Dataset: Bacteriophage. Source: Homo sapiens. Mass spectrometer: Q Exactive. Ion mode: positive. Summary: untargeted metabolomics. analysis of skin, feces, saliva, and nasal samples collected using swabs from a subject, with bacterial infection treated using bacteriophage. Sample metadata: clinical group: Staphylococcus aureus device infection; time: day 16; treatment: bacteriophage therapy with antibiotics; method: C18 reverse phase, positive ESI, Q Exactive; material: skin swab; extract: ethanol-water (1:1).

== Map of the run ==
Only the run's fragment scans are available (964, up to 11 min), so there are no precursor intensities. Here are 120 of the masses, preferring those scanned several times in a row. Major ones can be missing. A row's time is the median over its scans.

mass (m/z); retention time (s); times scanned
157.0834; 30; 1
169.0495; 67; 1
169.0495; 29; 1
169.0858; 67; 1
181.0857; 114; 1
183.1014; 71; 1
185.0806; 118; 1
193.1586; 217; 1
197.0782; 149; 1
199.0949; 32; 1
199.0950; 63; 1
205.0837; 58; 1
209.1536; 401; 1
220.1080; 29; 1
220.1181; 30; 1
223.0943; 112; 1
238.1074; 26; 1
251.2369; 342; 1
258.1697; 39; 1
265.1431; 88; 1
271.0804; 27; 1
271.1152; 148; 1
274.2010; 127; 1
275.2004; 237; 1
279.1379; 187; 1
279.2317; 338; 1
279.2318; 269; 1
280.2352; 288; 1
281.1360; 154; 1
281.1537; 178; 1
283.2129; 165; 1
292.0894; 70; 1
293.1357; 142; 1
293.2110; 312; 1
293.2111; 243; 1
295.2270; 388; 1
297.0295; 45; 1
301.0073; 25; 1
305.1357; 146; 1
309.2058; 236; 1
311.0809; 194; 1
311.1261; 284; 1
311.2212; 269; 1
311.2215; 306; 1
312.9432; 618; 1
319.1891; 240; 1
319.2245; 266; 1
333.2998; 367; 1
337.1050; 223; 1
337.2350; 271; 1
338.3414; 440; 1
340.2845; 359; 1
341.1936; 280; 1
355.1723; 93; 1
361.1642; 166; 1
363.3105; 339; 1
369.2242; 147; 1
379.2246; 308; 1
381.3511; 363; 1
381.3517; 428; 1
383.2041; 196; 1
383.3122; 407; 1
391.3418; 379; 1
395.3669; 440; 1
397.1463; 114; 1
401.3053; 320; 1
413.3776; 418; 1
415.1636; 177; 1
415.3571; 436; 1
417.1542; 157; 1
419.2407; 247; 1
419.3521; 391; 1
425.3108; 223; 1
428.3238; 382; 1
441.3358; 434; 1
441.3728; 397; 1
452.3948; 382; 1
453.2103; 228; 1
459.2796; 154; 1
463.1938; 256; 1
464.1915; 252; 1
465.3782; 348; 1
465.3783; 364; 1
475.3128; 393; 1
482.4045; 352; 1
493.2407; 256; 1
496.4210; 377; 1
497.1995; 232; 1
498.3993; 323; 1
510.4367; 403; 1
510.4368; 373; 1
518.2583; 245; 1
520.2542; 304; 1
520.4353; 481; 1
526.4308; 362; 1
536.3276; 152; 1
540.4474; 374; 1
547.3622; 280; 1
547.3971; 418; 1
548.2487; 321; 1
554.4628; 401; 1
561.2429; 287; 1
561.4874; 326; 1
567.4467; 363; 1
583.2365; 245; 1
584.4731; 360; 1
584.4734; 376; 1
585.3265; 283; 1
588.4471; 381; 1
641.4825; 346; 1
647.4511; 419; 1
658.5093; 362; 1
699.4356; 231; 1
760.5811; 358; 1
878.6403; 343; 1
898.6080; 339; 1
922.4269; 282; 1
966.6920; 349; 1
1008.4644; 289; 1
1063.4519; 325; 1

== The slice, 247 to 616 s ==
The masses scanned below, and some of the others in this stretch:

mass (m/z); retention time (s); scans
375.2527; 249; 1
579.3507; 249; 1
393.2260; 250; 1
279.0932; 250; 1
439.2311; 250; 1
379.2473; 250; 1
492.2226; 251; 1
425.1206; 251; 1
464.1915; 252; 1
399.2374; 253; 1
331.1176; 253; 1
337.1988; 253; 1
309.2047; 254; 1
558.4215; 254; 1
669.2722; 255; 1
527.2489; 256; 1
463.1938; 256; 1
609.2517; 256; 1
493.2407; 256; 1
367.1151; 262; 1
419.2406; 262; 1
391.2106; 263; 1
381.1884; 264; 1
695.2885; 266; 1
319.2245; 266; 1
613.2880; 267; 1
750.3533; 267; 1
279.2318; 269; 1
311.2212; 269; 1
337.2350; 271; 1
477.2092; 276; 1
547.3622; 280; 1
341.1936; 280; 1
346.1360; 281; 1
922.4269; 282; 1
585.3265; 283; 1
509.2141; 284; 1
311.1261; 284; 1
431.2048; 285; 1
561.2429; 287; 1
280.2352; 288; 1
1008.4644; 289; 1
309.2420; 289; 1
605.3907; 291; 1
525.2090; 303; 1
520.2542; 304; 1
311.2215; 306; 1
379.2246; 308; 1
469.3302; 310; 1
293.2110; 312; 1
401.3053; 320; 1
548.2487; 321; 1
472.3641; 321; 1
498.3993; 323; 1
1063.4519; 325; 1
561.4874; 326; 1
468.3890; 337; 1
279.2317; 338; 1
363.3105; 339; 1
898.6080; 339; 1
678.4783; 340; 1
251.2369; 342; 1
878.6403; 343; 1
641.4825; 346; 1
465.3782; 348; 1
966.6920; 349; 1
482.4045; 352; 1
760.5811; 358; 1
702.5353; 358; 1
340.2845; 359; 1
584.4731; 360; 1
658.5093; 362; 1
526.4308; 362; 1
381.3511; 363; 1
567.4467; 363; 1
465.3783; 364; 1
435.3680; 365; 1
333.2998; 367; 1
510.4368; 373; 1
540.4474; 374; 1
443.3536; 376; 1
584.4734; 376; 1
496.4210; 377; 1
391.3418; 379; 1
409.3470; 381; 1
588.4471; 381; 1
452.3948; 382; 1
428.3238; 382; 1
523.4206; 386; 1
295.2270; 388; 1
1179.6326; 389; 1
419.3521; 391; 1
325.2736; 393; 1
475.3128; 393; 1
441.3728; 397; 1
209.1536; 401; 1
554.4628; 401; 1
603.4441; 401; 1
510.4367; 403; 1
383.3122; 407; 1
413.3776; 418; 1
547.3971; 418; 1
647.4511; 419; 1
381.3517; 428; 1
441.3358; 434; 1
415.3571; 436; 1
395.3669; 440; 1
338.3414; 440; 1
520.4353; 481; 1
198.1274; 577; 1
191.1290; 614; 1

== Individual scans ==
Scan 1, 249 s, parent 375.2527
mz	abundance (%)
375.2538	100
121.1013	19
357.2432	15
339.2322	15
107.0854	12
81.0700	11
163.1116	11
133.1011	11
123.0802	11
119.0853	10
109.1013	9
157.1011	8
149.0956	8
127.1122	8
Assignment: Composition C23H35O4+; not identified further.
Peak assignments: 81.0700: C6H9+ | 107.0854: C8H11+ | 109.1013: C8H13+ | 119.0853: C9H11+ | 121.1013: C9H13+ | 123.0802: C8H11O+ | 127.1122: C8H15O+ | 133.1011: C10H13+ | 149.0956: C10H13O+ | 157.1011: C12H13+ | 163.1116: C11H15O+ | 339.2322: C23H31O2+ | 357.2432: C23H33O3+ | 375.2538: C23H35O4+ (precursor)

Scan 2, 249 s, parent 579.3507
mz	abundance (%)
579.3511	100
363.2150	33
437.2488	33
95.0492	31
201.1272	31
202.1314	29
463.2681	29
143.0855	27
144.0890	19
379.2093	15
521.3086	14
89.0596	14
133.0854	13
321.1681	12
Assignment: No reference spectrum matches. Formula: undetermined. Small ions: 143.0855 C11H11+, 95.0492 C6H7O+, 89.0596 C4H9O2+. Commonly read as 89.0596 (polyethylene glycol unit), though other structures fit.

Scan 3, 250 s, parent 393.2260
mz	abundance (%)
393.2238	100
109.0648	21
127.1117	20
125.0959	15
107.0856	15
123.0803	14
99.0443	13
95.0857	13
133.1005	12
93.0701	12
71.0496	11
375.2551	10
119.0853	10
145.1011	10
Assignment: Likely formula C20H34O6 ([M+Na]+, ion C20H34NaO6+).
Peak assignments: 71.0496: C4H7O+ | 93.0701: C7H9+ | 95.0857: C7H11+ | 99.0443: C5H7O2+ | 107.0856: C8H11+ | 109.0648: C7H9O+ | 119.0853: C9H11+ | 123.0803: C8H11O+ | 125.0959: C8H13O+ | 127.1117: C8H15O+ | 133.1005: C10H13+ | 145.1011: C11H13+ | 393.2238: C20H34NaO6+ (precursor)

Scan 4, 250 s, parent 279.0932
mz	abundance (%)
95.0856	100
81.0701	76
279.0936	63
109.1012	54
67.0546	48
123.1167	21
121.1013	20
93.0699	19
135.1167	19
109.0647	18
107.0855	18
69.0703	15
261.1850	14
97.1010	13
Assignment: Composition C18H16OP+; not identified further.

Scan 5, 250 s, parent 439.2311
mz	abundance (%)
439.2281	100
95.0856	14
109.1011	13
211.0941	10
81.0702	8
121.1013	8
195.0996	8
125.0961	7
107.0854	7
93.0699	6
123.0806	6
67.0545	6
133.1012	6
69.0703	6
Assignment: Ion formula probably C21H36NaO8+. A better scan would help confirm this.
Peak assignments: 67.0545: C5H7+ | 69.0703: C5H9+ | 81.0702: C6H9+ | 93.0699: C7H9+ | 95.0856: C7H11+ | 107.0854: C8H11+ | 109.1011: C8H13+ | 121.1013: C9H13+ | 123.0806: C8H11O+ | 125.0961: C8H13O+ | 133.1012: C10H13+ | 195.0996: C9H16NaO3+ | 211.0941: C9H16NaO4+ | 439.2281: C21H36NaO8+ (precursor)

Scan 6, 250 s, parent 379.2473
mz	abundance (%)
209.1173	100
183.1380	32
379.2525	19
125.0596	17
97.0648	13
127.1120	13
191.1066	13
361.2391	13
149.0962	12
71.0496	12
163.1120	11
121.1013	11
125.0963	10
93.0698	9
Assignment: Composition C22H35O5+; not identified further.
Peak assignments: 71.0496: C4H7O+ | 93.0698: C7H9+ | 97.0648: C6H9O+ | 121.1013: C9H13+ | 125.0596: C7H9O2+ | 125.0963: C8H13O+ | 127.1120: C8H15O+ | 149.0962: C10H13O+ | 163.1120: C11H15O+ | 183.1380: C11H19O2+ | 191.1066: C12H15O2+ | 209.1173: C12H17O3+

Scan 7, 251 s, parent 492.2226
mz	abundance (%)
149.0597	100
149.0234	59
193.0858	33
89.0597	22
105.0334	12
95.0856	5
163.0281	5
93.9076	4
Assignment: Likely formula C25H30O9 ([M+NH4]+, ion C25H34NO9+).
Peak assignments: 89.0597: C4H9O2+ | 95.0856: C7H11+ | 105.0334: C7H5O+ | 149.0234: C8H5O3+ | 149.0597: C9H9O2+ | 193.0858: C11H13O3+

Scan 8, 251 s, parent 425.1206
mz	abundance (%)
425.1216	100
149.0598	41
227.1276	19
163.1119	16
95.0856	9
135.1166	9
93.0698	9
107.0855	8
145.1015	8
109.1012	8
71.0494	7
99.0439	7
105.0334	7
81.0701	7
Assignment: Ion formula probably C21H22NaO8+. A better scan would help confirm this.
Peak assignments: 71.0494: C4H7O+ | 81.0701: C6H9+ | 93.0698: C7H9+ | 95.0856: C7H11+ | 99.0439: C5H7O2+ | 105.0334: C7H5O+ | 107.0855: C8H11+ | 109.1012: C8H13+ | 135.1166: C10H15+ | 145.1015: C11H13+ | 149.0598: C9H9O2+ | 163.1119: C11H15O+ | 425.1216: C21H22NaO8+ (precursor)

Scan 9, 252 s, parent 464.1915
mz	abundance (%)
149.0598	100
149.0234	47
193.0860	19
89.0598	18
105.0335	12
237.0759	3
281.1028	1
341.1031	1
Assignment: Composition C23H30NO9+; not identified further. Class: Benzene and substituted derivatives.
Peak assignments: 89.0598: C4H9O2+ | 105.0335: C7H5O+ | 149.0234: C8H5O3+ | 149.0598: C9H9O2+ | 193.0860: C11H13O3+

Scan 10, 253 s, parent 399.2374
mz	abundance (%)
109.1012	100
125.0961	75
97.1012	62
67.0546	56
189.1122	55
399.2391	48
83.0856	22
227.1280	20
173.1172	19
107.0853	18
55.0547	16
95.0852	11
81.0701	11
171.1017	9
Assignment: Composition C21H35O7+; not identified further.
Peak assignments: 55.0547: C4H7+ | 67.0546: C5H7+ | 81.0701: C6H9+ | 83.0856: C6H11+ | 95.0852: C7H11+ | 97.1012: C7H13+ | 107.0853: C8H11+ | 109.1012: C8H13+ | 125.0961: C8H13O+ | 171.1017: C9H15O3+ | 173.1172: C9H17O3+ | 189.1122: C9H17O4+ | 227.1280: C12H19O4+ | 399.2391: C21H35O7+ (precursor)

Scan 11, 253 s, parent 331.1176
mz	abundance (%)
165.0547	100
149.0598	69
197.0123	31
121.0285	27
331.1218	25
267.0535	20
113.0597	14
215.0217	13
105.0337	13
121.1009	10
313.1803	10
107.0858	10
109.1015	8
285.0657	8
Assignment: Ion formula probably C18H19O6+.
Ranked candidates for C18H18O6 [M+H]+: O=C(OCCOCCOC(=O)c1ccc(O)cc1)c1ccccc1 (in silico), p=0.09 | O=C(OCCOCCOC(=O)c1ccccc1O)c1ccccc1 (in silico), p=0.08 | not listed, p=0.83
Peak assignments: 105.0337: C7H5O+ | 107.0858: C8H11+ | 109.1015: C8H13+ | 113.0597: C6H9O2+ | 121.0285: C7H5O2+ | 121.1009: C9H13+ | 149.0598: C9H9O2+ | 165.0547: C9H9O3+

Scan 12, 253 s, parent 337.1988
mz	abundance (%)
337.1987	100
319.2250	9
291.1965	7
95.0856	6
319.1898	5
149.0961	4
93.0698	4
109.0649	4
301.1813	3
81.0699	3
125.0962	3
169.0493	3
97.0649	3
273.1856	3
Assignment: Ion formula probably C17H30NaO5+. A better scan would help confirm this.
Peak assignments: 81.0699: C6H9+ | 93.0698: C7H9+ | 95.0856: C7H11+ | 97.0649: C6H9O+ | 109.0649: C7H9O+ | 125.0962: C8H13O+ | 149.0961: C10H13O+ | 169.0493: C8H9O4+ | 337.1987: C17H30NaO5+ (precursor)

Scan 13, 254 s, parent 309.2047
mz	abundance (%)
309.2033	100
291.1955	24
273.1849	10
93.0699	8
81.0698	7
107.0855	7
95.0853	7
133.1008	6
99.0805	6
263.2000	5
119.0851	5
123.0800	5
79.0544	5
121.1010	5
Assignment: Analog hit: FA 18:2;O3 | [M+H-2H2O]+ | delta +15.9949 | +O. That gives C18H29O4+. The link is tentative.
Peak assignments: 79.0544: C6H7+ | 81.0698: C6H9+ | 93.0699: C7H9+ | 95.0853: C7H11+ | 99.0805: C6H11O+ | 107.0855: C8H11+ | 119.0851: C9H11+ | 121.1010: C9H13+ | 123.0800: C8H11O+ | 133.1008: C10H13+ | 263.2000: C17H27O2+ | 273.1849: C18H25O2+ | 291.1955: C18H27O3+ | 309.2033: C18H29O4+ (precursor)

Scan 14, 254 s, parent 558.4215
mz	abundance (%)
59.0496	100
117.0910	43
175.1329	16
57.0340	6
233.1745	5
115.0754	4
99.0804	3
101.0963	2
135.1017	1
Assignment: [M+NH4]+ of C27H56O10: PPG (9), CC(O)COC(C)COC(C)COC(C)COC(C)COC(C)COC(C)COC(C)COC(C)CO. Class: Organooxygen compounds.
Ranked candidates for C27H56O10 [M+NH4]+: PPG (9), CC(O)COC(C)COC(C)COC(C)COC(C)COC(C)COC(C)COC(C)COC(C)CO, p=0.97 | not listed, p=0.03
Peak assignments: 57.0340: C3H5O+ | 59.0496: C3H7O+ | 117.0910: C6H13O2+ | 175.1329: C9H19O3+ | 233.1745: C12H25O4+

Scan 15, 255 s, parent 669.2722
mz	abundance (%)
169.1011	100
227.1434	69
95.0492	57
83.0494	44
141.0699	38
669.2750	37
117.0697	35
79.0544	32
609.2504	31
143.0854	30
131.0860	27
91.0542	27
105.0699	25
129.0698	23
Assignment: Likely formula C30H46O15 ([M+Na]+, ion C30H46NaO15+). This ion alone may not settle the call.
Peak assignments: 79.0544: C6H7+ | 83.0494: C5H7O+ | 91.0542: C7H7+ | 95.0492: C6H7O+ | 105.0699: C8H9+ | 117.0697: C9H9+ | 129.0698: C10H9+ | 131.0860: C10H11+ | 141.0699: C11H9+ | 143.0854: C11H11+ | 169.1011: C13H13+ | 227.1434: C16H19O+ | 609.2504: C28H42NaO13+ | 669.2750: C30H46NaO15+ (precursor)

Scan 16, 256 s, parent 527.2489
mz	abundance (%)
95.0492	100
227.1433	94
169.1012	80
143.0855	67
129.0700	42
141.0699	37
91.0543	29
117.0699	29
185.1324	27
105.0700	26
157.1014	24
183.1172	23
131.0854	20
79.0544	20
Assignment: Composition C26H39O11+; not identified further.
Peak assignments: 79.0544: C6H7+ | 91.0543: C7H7+ | 95.0492: C6H7O+ | 105.0700: C8H9+ | 117.0699: C9H9+ | 129.0700: C10H9+ | 131.0854: C10H11+ | 141.0699: C11H9+ | 143.0855: C11H11+ | 157.1014: C12H13+ | 169.1012: C13H13+ | 183.1172: C14H15+ | 185.1324: C14H17+ | 227.1433: C16H19O+

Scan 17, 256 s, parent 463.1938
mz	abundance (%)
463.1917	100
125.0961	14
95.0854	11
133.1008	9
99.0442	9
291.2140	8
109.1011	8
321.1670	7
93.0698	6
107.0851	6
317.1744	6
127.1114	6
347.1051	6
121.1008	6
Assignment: Ion formula probably C22H32NaO9+. A better scan would help confirm this.
Peak assignments: 93.0698: C7H9+ | 95.0854: C7H11+ | 99.0442: C5H7O2+ | 107.0851: C8H11+ | 109.1011: C8H13+ | 121.1008: C9H13+ | 125.0961: C8H13O+ | 127.1114: C8H15O+ | 133.1008: C10H13+ | 317.1744: C19H25O4+ | 321.1670: C16H26NaO5+ | 463.1917: C22H32NaO9+ (precursor)

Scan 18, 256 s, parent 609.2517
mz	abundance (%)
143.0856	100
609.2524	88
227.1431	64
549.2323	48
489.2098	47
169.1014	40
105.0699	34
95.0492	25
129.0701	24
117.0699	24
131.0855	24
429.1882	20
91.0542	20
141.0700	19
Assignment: Likely formula C28H42O13 ([M+Na]+, ion C28H42NaO13+).
Peak assignments: 91.0542: C7H7+ | 95.0492: C6H7O+ | 105.0699: C8H9+ | 117.0699: C9H9+ | 129.0701: C10H9+ | 131.0855: C10H11+ | 141.0700: C11H9+ | 143.0856: C11H11+ | 169.1014: C13H13+ | 227.1431: C16H19O+ | 429.1882: C22H30NaO7+ | 489.2098: C24H34NaO9+ | 609.2524: C28H42NaO13+ (precursor)

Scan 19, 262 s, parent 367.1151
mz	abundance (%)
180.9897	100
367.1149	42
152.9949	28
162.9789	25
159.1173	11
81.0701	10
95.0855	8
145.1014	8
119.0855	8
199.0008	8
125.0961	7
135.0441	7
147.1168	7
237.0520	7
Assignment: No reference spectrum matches. Ranked ion formulas (unconfirmed): C14H24O9P+ 0.90. Under C14H24O9P+: assigned ions: 237.0520 C8H14O6P+, 199.0008 C4H8O7P+, 180.9897 C4H6O6P+, 162.9789 C4H4O5P+, 159.1173 C12H15+, 152.9949 C3H6O5P+, 147.1168 C11H15+, 145.1014 C11H13+, 135.0441 C8H7O2+, 125.0961 C8H13O+, 119.0855 C9H11+, 95.0855 C7H11+, 81.0701 C6H9+.

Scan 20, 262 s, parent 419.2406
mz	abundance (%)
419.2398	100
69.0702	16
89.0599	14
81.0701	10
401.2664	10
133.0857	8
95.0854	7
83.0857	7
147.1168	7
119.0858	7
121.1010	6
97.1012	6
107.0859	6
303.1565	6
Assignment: Likely formula C22H36O6 ([M+Na]+, ion C22H36NaO6+). A better scan would help confirm this.
Peak assignments: 69.0702: C5H9+ | 81.0701: C6H9+ | 83.0857: C6H11+ | 95.0854: C7H11+ | 97.1012: C7H13+ | 107.0859: C8H11+ | 119.0858: C9H11+ | 121.1010: C9H13+ | 147.1168: C11H15+ | 303.1565: C16H24NaO4+ | 419.2398: C22H36NaO6+ (precursor)

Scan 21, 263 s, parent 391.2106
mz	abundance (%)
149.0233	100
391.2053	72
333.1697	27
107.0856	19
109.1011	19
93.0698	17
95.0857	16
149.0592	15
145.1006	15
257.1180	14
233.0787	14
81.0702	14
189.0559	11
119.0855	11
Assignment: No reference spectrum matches. Formula: undetermined. Small ions: 119.0855 C9H11+, 109.1011 C8H13+, 107.0856 C8H11+, 95.0857 C7H11+, 93.0698 C7H9+, 81.0702 C6H9+.

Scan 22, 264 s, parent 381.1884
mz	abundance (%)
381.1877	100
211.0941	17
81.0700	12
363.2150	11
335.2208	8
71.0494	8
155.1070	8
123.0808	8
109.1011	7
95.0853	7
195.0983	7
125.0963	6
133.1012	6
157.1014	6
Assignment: Ion formula probably C18H30NaO7+.
Peak assignments: 71.0494: C4H7O+ | 81.0700: C6H9+ | 95.0853: C7H11+ | 109.1011: C8H13+ | 123.0808: C8H11O+ | 125.0963: C8H13O+ | 133.1012: C10H13+ | 155.1070: C9H15O2+ | 157.1014: C12H13+ | 195.0983: C9H16NaO3+ | 211.0941: C9H16NaO4+ | 381.1877: C18H30NaO7+ (precursor)

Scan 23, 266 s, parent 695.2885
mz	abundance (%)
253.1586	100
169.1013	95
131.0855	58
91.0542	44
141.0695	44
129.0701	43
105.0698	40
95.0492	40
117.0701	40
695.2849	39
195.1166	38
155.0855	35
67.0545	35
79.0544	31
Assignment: Likely formula C32H48O15 ([M+Na]+, ion C32H48NaO15+). This ion alone may not settle the call.
Peak assignments: 67.0545: C5H7+ | 79.0544: C6H7+ | 91.0542: C7H7+ | 95.0492: C6H7O+ | 105.0698: C8H9+ | 117.0701: C9H9+ | 129.0701: C10H9+ | 131.0855: C10H11+ | 141.0695: C11H9+ | 155.0855: C12H11+ | 169.1013: C13H13+ | 195.1166: C15H15+ | 253.1586: C18H21O+ | 695.2849: C32H48NaO15+ (precursor)

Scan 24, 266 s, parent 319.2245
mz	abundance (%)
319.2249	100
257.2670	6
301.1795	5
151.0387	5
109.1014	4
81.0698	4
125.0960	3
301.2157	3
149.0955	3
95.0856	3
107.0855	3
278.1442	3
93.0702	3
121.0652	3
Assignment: Composition C18H32NaO3+; not identified further. This ion alone may not settle the call.
Peak assignments: 81.0698: C6H9+ | 93.0702: C7H9+ | 95.0856: C7H11+ | 107.0855: C8H11+ | 109.1014: C8H13+ | 121.0652: C8H9O+ | 125.0960: C8H13O+ | 149.0955: C10H13O+ | 319.2249: C18H32NaO3+ (precursor)

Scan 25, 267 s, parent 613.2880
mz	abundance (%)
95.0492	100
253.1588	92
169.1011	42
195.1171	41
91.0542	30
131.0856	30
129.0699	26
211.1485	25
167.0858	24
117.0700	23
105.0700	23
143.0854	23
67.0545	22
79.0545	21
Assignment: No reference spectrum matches. Ranked ion formulas (unconfirmed): C34H42N2NaO7+ 0.11. Small ions: 169.1011 C13H13+, 167.0858 C13H11+, 143.0854 C11H11+, 131.0856 C10H11+, 129.0699 C10H9+, 117.0700 C9H9+, 105.0700 C8H9+, 95.0492 C6H7O+, 91.0542 C7H7+, 79.0545 C6H7+, 67.0545 C5H7+. Commonly read as 91.0542 (benzyl or tropylium), though other structures fit.

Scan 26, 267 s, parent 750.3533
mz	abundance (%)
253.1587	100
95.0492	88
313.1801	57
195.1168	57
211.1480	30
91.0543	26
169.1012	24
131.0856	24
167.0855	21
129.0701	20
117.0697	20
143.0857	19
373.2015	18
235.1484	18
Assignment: Likely formula C34H52O17 ([M+NH4]+, ion C34H56NO17+).
Peak assignments: 91.0543: C7H7+ | 95.0492: C6H7O+ | 117.0697: C9H9+ | 129.0701: C10H9+ | 131.0856: C10H11+ | 143.0857: C11H11+ | 167.0855: C13H11+ | 169.1012: C13H13+ | 195.1168: C15H15+ | 211.1480: C16H19+ | 235.1484: C18H19+ | 253.1587: C18H21O+ | 313.1801: C20H25O3+ | 373.2015: C22H29O5+

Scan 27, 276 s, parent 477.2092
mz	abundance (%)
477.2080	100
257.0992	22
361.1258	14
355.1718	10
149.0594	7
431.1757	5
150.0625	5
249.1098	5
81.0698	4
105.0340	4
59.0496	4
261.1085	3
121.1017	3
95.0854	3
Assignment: Likely formula C23H34O9 ([M+Na]+, ion C23H34NaO9+). Class: Benzene and substituted derivatives.
Peak assignments: 59.0496: C3H7O+ | 81.0698: C6H9+ | 95.0854: C7H11+ | 105.0340: C7H5O+ | 121.1017: C9H13+ | 149.0594: C9H9O2+ | 249.1098: C12H18NaO4+ | 257.0992: C10H18NaO6+ | 355.1718: C16H28NaO7+ | 361.1258: C17H22NaO7+ | 477.2080: C23H34NaO9+ (precursor)

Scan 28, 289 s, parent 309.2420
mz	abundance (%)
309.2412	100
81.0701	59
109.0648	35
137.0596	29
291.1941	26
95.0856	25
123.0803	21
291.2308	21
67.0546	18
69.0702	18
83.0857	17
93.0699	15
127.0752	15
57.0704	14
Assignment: Composition C19H33O3+; not identified further.
Ranked candidates for C19H32O3 [M+H]+: 7-(5-hexyl-3,4-dimethylfuran-2-yl)heptanoic acid, CCCCCCc1oc(CCCCCCC(=O)O)c(C)c1C, p=0.23 | 8-(3,4-dimethyl-5-pentylfuran-2-yl)octanoic acid, CCCCCc1oc(CCCCCCCC(=O)O)c(C)c1C, p=0.03 | not listed, p=0.74
Peak assignments: 57.0704: C4H9+ | 67.0546: C5H7+ | 69.0702: C5H9+ | 81.0701: C6H9+ | 83.0857: C6H11+ | 93.0699: C7H9+ | 95.0856: C7H11+ | 109.0648: C7H9O+ | 123.0803: C8H11O+ | 127.0752: C7H11O2+ | 137.0596: C8H9O2+ | 309.2412: C19H33O3+ (precursor)

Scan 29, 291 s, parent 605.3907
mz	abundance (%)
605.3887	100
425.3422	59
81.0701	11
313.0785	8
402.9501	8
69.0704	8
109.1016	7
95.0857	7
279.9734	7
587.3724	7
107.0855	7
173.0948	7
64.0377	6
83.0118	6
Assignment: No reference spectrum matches. Ranked ion formulas (unconfirmed): C32H53N4O7+ 0.12. Small ions: 109.1016 C8H13+, 107.0855 C8H11+, 95.0857 C7H11+, 81.0701 C6H9+.

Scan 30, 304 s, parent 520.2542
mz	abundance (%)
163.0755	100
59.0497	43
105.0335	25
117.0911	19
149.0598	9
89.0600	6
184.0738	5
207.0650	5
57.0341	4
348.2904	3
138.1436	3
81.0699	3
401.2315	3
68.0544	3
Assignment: Likely formula C27H34O9 ([M+NH4]+, ion C27H38NO9+). Class: Benzene and substituted derivatives.
Peak assignments: 59.0497: C3H7O+ | 89.0600: C4H9O2+ | 105.0335: C7H5O+ | 117.0911: C6H13O2+ | 149.0598: C9H9O2+ | 163.0755: C10H11O2+ | 207.0650: C11H11O4+

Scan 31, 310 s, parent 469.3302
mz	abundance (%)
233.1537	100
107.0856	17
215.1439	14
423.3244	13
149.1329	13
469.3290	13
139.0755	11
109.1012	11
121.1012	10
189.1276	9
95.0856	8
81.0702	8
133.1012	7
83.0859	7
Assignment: [M+H]+ of C30H44O4; a weak lead is 3-oxoglycyrrhetinic acid, CC1(C(=O)O)CCC2(C)CCC3(C)C(=CC(=O)C4C5(C)CCC(=O)C(C)(C)C5CCC43C)C2C1 or something close to it. Class: Prenol lipids.
Ranked candidates for C30H44O4 [M+H]+: 3-oxoglycyrrhetinic acid, CC1(C(=O)O)CCC2(C)CCC3(C)C(=CC(=O)C4C5(C)CCC(=O)C(C)(C)C5CCC43C)C2C1, p=0.42 | CC1(C(=O)O)CCC2(C)CCC3(C)C(=CC(=O)C4C5(C)CC6OC6C(C)(C)C5CCC43C)C2C1, p=0.13 | Isoglabrolide, CC12CCC3(C)CCC4(C)C(=CC(=O)C5C6(C)CCC(O)C(C)(C)C6CCC54C)C3(C1)OC2=O, p=0.07 | CC1CCC2(C(=O)O)CCC3(C)C(=CC(=O)C4C5(C)CC6OC6C(C)(C)C5CCC43C)C2C1C, p=0.06 | Glabrolide, CC12CC(OC1=O)C1(C)CCC3(C)C(=CC(=O)C4C5(C)CCC(O)C(C)(C)C5CCC43C)C1C2, p=0.06 | not listed, p=0.26
Peak assignments: 81.0702: C6H9+ | 83.0859: C6H11+ | 95.0856: C7H11+ | 107.0856: C8H11+ | 109.1012: C8H13+ | 121.1012: C9H13+ | 133.1012: C10H13+ | 139.0755: C8H11O2+ | 149.1329: C11H17+ | 189.1276: C13H17O+ | 215.1439: C15H19O+ | 233.1537: C15H21O2+ | 469.3290: C30H45O4+ (precursor)

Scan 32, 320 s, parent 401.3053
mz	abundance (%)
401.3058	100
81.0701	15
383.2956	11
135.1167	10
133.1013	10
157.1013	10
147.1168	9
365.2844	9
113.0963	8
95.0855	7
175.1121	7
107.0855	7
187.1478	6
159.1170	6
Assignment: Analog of 9-acetyl-17-hydroxy-10,14-dimethyl-20-oxahexacyclo[11.9.0.0<2,10>.0<4,9>.0<14, 19>.0<19,21>]docosane (CC(=O)C12CCCCC1CC1C3CC4OC45CC(O)CCC5(C)C3CCC12C); mass difference +14.0157, +CH2. Likely C26H40O3, observed as [M+H]+. The link is tentative.
Peak assignments: 81.0701: C6H9+ | 95.0855: C7H11+ | 107.0855: C8H11+ | 133.1013: C10H13+ | 135.1167: C10H15+ | 147.1168: C11H15+ | 157.1013: C12H13+ | 159.1170: C12H15+ | 175.1121: C12H15O+ | 187.1478: C14H19+ | 365.2844: C26H37O+ | 383.2956: C26H39O2+ | 401.3058: C26H41O3+ (precursor)

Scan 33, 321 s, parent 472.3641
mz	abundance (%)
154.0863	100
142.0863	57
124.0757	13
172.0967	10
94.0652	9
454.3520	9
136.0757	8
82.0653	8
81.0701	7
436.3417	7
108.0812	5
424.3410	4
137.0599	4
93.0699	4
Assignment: A weak lead: Cer 26:2;O5, C26H49NO6, [M+H]+.
Peak assignments: 81.0701: C6H9+ | 82.0653: C5H8N+ | 94.0652: C6H8N+ | 108.0812: C7H10N+ | 124.0757: C7H10NO+ | 136.0757: C8H10NO+ | 142.0863: C7H12NO2+ | 154.0863: C8H12NO2+ | 172.0967: C8H14NO3+ | 424.3410: C25H46NO4+ | 436.3417: C26H46NO4+ | 454.3520: C26H48NO5+

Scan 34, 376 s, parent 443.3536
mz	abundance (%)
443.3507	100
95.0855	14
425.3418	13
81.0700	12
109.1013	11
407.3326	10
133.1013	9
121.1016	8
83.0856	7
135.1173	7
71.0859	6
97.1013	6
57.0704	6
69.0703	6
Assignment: Level 3: related to the [M+H-H2O]+ ion of cholestan-6-oxo-3,5-diol (LMST01010126), CC(C)CCCC(C)C1CCC2C3CC(=O)C4(O)CC(O)CCC4(C)C3CCC12C, with +C2H2O (+42.0106 Da). Ion formula C29H47O3+. The scaffold is a hypothesis.
Peak assignments: 57.0704: C4H9+ | 69.0703: C5H9+ | 71.0859: C5H11+ | 81.0700: C6H9+ | 83.0856: C6H11+ | 95.0855: C7H11+ | 97.1013: C7H13+ | 109.1013: C8H13+ | 121.1016: C9H13+ | 133.1013: C10H13+ | 135.1173: C10H15+ | 425.3418: C29H45O2+ | 443.3507: C29H47O3+ (precursor)

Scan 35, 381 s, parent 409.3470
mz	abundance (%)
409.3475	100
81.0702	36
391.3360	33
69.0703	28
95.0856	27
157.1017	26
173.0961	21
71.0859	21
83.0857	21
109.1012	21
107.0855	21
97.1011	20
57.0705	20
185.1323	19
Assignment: Composition C29H45O+; not identified further. Possibly formed in the source.
Peak assignments: 57.0705: C4H9+ | 69.0703: C5H9+ | 71.0859: C5H11+ | 81.0702: C6H9+ | 83.0857: C6H11+ | 95.0856: C7H11+ | 97.1011: C7H13+ | 107.0855: C8H11+ | 109.1012: C8H13+ | 157.1017: C12H13+ | 173.0961: C12H13O+ | 185.1323: C14H17+ | 391.3360: C29H43+ | 409.3475: C29H45O+ (precursor)

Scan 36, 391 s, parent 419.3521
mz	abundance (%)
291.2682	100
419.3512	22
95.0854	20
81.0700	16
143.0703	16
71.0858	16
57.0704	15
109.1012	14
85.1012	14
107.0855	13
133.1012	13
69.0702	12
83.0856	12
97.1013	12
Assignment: Composition C27H47O3+; not identified further.
Peak assignments: 57.0704: C4H9+ | 69.0702: C5H9+ | 71.0858: C5H11+ | 81.0700: C6H9+ | 83.0856: C6H11+ | 85.1012: C6H13+ | 95.0854: C7H11+ | 97.1013: C7H13+ | 107.0855: C8H11+ | 109.1012: C8H13+ | 133.1012: C10H13+ | 143.0703: C7H11O3+ | 291.2682: C20H35O+ | 419.3512: C27H47O3+ (precursor)

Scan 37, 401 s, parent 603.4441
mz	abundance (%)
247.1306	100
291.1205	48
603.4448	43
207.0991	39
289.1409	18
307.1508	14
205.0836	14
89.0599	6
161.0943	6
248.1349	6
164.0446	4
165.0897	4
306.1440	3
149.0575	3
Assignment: Likely formula C31H64O9 ([M+Na]+, ion C31H64NaO9+). Class: Organooxygen compounds. This ion alone may not settle the call.

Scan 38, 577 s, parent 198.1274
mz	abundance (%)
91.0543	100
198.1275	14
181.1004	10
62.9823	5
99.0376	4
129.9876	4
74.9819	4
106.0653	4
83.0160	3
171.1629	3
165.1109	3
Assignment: Composition C14H16N+; not identified further. Class: Benzene and substituted derivatives.
Peak assignments: 91.0543: C7H7+ | 181.1004: C14H13+ | 198.1275: C14H16N+ (precursor)

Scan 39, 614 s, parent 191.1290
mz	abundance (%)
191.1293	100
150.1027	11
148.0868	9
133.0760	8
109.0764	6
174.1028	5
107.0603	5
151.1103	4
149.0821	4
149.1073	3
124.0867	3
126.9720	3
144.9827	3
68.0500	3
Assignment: Composition C10H15N4+; not identified further.
Peak assignments: 68.0500: C4H6N+ | 107.0603: C6H7N2+ | 109.0764: C6H9N2+ | 124.0867: C6H10N3+ | 133.0760: C8H9N2+ | 148.0868: C8H10N3+ | 149.0821: C7H9N4+ | 149.1073: C9H13N2+ | 150.1027: C8H12N3+ | 151.1103: C8H13N3+• | 174.1028: C10H12N3+ | 191.1293: C10H15N4+ (precursor)

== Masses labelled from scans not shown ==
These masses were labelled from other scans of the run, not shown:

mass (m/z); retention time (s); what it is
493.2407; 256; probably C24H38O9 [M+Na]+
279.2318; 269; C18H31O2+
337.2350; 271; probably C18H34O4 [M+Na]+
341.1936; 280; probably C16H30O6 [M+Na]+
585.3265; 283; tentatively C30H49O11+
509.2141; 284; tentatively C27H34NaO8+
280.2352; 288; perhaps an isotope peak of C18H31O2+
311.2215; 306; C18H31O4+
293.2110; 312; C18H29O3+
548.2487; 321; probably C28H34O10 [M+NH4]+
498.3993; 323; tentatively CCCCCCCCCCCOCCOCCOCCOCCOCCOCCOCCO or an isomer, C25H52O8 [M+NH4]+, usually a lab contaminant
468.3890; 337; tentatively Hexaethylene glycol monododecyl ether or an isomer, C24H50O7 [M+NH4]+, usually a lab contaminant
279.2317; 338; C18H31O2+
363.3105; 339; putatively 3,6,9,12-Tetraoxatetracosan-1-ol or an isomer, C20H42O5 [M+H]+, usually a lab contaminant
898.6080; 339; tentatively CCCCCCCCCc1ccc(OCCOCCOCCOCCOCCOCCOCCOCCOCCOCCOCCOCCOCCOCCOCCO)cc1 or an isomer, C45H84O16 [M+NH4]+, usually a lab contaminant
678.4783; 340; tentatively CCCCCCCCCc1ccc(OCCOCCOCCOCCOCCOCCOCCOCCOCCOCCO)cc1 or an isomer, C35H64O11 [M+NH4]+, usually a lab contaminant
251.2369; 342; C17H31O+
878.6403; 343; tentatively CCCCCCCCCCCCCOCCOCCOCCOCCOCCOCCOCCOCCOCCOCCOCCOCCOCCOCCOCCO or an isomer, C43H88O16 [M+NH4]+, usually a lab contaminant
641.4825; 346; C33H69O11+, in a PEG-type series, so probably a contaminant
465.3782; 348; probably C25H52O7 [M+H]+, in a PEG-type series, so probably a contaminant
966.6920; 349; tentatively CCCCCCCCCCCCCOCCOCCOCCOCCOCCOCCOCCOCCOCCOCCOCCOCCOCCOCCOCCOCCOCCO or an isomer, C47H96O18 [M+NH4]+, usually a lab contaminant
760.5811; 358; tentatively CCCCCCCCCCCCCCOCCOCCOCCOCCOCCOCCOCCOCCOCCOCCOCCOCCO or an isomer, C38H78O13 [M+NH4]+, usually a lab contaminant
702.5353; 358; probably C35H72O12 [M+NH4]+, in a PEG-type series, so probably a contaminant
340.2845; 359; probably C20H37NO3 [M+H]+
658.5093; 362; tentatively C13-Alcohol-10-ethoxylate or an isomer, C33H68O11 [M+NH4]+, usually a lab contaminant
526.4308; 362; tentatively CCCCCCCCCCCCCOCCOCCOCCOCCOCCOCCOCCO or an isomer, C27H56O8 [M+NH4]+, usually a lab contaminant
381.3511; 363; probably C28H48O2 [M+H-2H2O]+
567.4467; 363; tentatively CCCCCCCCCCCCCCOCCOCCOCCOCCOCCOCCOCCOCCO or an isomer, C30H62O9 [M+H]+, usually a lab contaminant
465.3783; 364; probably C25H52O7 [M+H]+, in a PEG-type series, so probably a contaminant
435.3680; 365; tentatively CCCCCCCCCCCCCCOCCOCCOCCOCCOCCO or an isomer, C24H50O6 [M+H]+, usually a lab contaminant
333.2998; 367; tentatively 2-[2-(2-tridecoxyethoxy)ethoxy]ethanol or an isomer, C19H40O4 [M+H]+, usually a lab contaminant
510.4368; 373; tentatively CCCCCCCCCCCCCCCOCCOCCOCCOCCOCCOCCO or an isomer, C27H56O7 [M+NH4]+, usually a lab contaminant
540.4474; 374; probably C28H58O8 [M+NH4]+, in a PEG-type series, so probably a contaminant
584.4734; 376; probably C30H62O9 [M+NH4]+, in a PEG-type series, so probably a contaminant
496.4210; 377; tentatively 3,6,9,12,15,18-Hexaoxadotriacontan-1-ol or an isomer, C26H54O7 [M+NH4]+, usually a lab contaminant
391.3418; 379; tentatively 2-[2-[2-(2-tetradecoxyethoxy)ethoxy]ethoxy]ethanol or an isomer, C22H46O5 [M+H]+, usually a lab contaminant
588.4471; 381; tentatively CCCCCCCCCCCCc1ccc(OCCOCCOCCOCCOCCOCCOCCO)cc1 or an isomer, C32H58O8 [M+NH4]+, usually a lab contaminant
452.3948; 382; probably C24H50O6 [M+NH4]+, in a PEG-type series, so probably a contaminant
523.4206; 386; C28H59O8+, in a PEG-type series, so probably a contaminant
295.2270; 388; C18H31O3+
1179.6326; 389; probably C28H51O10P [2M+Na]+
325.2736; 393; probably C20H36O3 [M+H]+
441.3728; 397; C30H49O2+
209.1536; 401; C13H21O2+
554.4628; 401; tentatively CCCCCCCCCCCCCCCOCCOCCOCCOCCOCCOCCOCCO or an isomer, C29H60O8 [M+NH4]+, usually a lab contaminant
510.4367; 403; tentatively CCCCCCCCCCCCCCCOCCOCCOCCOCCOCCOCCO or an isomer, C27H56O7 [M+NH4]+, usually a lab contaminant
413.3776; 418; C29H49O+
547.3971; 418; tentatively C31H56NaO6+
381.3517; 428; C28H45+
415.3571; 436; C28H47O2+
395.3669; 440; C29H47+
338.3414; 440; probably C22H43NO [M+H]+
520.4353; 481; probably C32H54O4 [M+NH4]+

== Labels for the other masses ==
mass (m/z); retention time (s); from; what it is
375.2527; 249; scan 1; C23H35O4+
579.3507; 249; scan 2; no label
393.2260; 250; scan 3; probably C20H34O6 [M+Na]+
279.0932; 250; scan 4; probably C18H16OP+
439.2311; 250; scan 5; tentatively C21H36NaO8+
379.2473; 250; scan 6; C22H35O5+
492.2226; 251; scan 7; probably C25H30O9 [M+NH4]+
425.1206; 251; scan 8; tentatively C21H22NaO8+
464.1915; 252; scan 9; C23H30NO9+
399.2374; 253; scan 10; C21H35O7+
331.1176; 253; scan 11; tentatively C18H19O6+
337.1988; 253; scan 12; tentatively C17H30NaO5+
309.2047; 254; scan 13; C18H29O4+
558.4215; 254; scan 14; PPG (9), C27H56O10 [M+NH4]+, usually a lab contaminant
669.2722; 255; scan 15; probably C30H46O15 [M+Na]+
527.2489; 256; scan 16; C26H39O11+
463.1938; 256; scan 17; tentatively C22H32NaO9+
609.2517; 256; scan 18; probably C28H42O13 [M+Na]+
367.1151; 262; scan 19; no label
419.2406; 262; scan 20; probably C22H36O6 [M+Na]+
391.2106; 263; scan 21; no label
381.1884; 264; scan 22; tentatively C18H30NaO7+
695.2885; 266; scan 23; probably C32H48O15 [M+Na]+
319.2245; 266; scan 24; probably C18H32NaO3+
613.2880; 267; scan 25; no label
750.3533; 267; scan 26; probably C34H52O17 [M+NH4]+
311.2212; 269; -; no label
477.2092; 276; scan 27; probably C23H34O9 [M+Na]+
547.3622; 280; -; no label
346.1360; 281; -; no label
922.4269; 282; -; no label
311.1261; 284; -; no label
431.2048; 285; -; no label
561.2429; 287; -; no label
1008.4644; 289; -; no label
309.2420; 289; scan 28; C19H33O3+
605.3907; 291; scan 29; no label
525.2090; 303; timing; probably [M+Na]+ of the molecule that gives 520.2542 (C27H34O9)
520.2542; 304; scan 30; probably C27H34O9 [M+NH4]+
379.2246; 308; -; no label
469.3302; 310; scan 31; tentatively 3-oxoglycyrrhetinic acid or an isomer, C30H44O4 [M+H]+
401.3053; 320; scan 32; probably C26H40O3 [M+H]+
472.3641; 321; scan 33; tentatively Cer 26:2;O5, C26H49NO6 [M+H]+
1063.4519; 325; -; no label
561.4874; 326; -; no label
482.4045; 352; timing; probably [M+NH4]+ of the molecule that gives 465.3782 (C25H52O7), in a PEG-type series, so probably a contaminant
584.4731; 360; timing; probably [M+NH4]+ of the molecule that gives 567.4467 (tentatively CCCCCCCCCCCCCCOCCOCCOCCOCCOCCOCCOCCOCCO or an isomer), usually a lab contaminant
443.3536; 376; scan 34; C29H47O3+
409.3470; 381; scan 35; probably C29H45O+
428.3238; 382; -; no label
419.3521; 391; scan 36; C27H47O3+
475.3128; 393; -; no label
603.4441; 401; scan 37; probably C31H64O9 [M+Na]+
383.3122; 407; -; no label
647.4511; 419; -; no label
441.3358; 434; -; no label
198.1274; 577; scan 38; C14H16N+
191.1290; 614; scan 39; C10H15N4+

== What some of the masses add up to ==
- At 304 s, 2 masses probably come from one molecule, C27H34O9: 520.2542 [M+NH4]+ and 525.2090 [M+Na]+.
- At 348 s, 2 masses probably come from one molecule, C25H52O7, in a PEG-type series, so probably a contaminant: 465.3782 [M+H]+ and 482.4045 [M+NH4]+.
- At 363 s, 2 masses probably come from one molecule, tentatively CCCCCCCCCCCCCCOCCOCCOCCOCCOCCOCCOCCOCCO or an isomer (C30H62O9), usually a lab contaminant: 567.4467 [M+H]+ and 584.4731 [M+NH4]+.